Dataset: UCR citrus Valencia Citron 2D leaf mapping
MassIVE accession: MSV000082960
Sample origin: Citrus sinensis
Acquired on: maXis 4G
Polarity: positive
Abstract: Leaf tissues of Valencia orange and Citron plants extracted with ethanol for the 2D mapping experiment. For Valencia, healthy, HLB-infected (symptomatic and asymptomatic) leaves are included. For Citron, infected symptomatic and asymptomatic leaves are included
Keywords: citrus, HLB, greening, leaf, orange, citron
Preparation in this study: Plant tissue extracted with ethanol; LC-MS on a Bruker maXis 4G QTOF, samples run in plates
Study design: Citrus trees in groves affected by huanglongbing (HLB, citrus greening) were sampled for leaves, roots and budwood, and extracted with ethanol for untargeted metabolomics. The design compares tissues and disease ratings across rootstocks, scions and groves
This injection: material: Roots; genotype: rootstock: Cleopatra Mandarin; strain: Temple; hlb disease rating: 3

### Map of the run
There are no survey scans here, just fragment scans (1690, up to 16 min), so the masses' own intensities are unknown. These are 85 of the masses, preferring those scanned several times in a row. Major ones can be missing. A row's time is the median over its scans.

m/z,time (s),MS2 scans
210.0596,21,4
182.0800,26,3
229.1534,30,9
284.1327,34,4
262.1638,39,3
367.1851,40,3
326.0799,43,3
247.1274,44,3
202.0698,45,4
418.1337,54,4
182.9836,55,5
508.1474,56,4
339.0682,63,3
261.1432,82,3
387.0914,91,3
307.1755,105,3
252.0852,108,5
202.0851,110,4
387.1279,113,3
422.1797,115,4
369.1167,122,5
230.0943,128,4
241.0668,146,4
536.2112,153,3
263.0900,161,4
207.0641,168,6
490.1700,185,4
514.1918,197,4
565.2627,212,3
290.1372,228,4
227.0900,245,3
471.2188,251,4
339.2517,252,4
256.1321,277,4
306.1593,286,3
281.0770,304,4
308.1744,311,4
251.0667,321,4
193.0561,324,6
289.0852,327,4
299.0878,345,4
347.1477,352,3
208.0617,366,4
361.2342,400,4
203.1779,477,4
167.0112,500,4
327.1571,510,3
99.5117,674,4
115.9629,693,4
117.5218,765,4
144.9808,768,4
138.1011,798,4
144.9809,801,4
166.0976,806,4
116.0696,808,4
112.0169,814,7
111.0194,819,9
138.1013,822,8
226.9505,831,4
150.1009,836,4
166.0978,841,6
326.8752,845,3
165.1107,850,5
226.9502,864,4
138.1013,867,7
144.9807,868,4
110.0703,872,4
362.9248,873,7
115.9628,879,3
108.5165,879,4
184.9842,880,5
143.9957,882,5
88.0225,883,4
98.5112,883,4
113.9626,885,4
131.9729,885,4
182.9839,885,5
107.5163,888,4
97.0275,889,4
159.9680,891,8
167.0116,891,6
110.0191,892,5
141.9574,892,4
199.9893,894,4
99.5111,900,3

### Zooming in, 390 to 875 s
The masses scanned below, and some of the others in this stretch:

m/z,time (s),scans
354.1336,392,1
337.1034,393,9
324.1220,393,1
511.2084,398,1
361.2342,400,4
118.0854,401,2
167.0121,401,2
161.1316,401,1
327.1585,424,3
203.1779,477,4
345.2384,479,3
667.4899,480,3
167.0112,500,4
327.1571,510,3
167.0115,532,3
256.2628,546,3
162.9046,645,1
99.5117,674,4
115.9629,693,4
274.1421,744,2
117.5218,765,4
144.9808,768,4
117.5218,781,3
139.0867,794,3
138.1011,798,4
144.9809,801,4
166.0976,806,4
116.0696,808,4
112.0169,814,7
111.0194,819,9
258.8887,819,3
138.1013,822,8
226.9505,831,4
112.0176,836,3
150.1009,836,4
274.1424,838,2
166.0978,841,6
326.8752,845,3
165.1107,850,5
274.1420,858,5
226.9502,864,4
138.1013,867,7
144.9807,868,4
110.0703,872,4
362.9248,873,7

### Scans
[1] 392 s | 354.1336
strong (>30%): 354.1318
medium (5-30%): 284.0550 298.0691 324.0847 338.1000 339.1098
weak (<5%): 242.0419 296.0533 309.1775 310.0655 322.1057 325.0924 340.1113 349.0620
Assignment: Best ion formula, uncertain: C20H20NO5+. A better scan would help confirm this. (p = 0.77).
Peak assignments: 354.1318: C20H20NO5+ (precursor); 339.1098: C19H17NO5+•; 338.1000: C19H16NO5+ (CH4 lost); 325.0924: C18H15NO5+•; 324.0847: C18H14NO5+ (C2H6 lost); 322.1057: C19H16NO4+ (CH4O lost); 298.0691: C16H12NO5+ (C4H8 lost); 296.0533: C16H10NO5+ (C4H10 lost); 284.0550: C15H10NO5+ (C5H10 lost); 242.0419: C13H8NO4+

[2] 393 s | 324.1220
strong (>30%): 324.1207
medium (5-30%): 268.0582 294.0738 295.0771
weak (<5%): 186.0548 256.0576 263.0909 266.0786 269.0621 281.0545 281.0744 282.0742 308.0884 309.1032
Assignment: Ion formula C19H18NO4+; adduct and structure open. A better scan would help confirm this. (p = 0.95).
Peak assignments: 324.1207: C19H18NO4+ (precursor); 308.0884: C18H14NO4+ (CH4 lost); 294.0738: C17H12NO4+ (C2H6 lost); 282.0742: C16H12NO4+ (C3H6 lost); 268.0582: C15H10NO4+ (C4H8 lost); 266.0786: C16H12NO3+ (C3H6O lost); 256.0576: C14H10NO4+ (C5H8 lost)

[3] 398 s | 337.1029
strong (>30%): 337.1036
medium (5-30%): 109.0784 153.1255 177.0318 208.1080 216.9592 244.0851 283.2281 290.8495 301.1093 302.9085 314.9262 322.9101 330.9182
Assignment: Best ion formula, uncertain: C18H18NaO5+. A better scan would help confirm this.

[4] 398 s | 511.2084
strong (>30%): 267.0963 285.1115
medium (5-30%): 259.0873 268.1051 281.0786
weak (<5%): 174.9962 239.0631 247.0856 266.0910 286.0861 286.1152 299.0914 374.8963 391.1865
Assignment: Best ion formula, uncertain: C30H32NaO6+. A better scan would help confirm this. (p = 0.72).
Peak assignments: 285.1115: C17H17O4+; 281.0786: C17H13O4+; 268.1051: C15H17NaO3+•; 267.0963: C15H16NaO3+

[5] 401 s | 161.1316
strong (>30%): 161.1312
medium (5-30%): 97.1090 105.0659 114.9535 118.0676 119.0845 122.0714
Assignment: Best ion formula, uncertain: C12H17+.

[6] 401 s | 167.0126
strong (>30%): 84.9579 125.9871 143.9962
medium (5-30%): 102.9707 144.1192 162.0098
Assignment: Likely inorganic or metal-containing ion. (p = 0.80)

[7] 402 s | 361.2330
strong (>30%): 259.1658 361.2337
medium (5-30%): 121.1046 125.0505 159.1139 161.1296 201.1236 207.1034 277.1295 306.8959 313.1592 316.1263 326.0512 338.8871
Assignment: Best ion formula, uncertain: C20H34NaO4+.

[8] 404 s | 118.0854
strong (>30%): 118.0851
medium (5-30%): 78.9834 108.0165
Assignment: Ion formula C5H12NO2+; adduct and structure open.

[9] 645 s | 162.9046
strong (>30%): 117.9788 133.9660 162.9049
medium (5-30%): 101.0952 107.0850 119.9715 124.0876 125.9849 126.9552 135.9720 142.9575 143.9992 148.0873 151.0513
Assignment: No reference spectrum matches. No confident formula.

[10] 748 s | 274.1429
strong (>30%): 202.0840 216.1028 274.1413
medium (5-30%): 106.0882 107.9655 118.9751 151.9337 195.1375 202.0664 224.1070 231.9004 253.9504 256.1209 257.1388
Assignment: Best ion formula, uncertain: C16H20NO3+.

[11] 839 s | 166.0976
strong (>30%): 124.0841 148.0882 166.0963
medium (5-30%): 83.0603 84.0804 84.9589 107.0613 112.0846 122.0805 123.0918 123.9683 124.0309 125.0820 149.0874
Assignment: Best ion formula, uncertain: C8H12N3O+. A better scan would help confirm this.

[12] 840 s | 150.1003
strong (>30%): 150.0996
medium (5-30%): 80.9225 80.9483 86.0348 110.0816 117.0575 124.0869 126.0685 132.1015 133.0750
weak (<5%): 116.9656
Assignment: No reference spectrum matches. No confident formula. By mass alone: 133.0750 C8H9N2+.

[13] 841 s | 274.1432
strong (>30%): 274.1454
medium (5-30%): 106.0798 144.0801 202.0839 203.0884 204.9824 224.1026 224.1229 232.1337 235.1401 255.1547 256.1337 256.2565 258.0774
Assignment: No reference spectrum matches. No confident formula. Losses from the precursor: C2H2O to 232.1337. By mass alone: 144.0801 C10H10N+.

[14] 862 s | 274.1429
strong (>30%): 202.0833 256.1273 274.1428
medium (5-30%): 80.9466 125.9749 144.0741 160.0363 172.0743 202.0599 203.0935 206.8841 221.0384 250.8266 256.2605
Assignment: Best ion formula, uncertain: C16H20NO3+.

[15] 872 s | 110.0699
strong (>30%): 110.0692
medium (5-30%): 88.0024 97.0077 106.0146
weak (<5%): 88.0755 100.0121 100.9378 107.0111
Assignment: Ion formula C5H8N3+; adduct and structure open. A better scan would help confirm this.

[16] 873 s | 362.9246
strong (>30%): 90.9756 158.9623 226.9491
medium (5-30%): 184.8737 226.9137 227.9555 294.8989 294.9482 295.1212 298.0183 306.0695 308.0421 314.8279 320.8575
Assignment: Likely salt cluster ion. (p = 0.80)

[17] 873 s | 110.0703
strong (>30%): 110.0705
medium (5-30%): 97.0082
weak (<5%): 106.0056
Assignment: Best ion formula, uncertain: C5H8N3+. A better scan would help confirm this.

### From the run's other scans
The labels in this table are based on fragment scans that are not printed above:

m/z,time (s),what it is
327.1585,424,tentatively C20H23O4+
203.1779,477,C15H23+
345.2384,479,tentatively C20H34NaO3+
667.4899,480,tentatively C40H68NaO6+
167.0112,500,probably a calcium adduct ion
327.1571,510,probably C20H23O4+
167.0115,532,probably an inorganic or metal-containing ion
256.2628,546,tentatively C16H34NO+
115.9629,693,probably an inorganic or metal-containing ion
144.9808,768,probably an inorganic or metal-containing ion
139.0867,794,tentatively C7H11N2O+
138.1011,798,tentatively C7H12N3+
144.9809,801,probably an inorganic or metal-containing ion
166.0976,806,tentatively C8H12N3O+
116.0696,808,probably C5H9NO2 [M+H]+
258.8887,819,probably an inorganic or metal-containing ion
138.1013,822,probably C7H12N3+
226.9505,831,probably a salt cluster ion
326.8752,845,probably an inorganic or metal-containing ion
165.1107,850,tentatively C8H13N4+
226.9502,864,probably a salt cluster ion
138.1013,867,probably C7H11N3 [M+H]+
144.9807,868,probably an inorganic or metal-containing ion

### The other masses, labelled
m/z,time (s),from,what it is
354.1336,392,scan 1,tentatively C20H20NO5+
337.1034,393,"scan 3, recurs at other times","tentatively C18H18NaO5+ (perhaps background, or a peak's tail)"
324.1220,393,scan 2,probably C19H18NO4+
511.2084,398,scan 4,tentatively C30H32NaO6+
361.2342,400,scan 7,tentatively C20H34NaO4+
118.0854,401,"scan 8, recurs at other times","probably C5H12NO2+ (perhaps background, or a peak's tail)"
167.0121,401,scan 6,probably an inorganic or metal-containing ion
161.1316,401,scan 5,tentatively C12H17+
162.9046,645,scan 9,unknown
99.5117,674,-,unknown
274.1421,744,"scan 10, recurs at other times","tentatively C16H20NO3+ (perhaps background, or a peak's tail)"
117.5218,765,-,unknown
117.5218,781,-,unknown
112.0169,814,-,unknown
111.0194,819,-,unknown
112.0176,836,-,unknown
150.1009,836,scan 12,unknown
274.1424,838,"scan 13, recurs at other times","unknown (perhaps background, or a peak's tail)"
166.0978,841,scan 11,tentatively C8H12N3O+
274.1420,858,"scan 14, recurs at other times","tentatively C16H20NO3+ (perhaps background, or a peak's tail)"
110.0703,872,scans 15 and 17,probably C5H8N3+
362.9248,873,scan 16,probably a salt cluster ion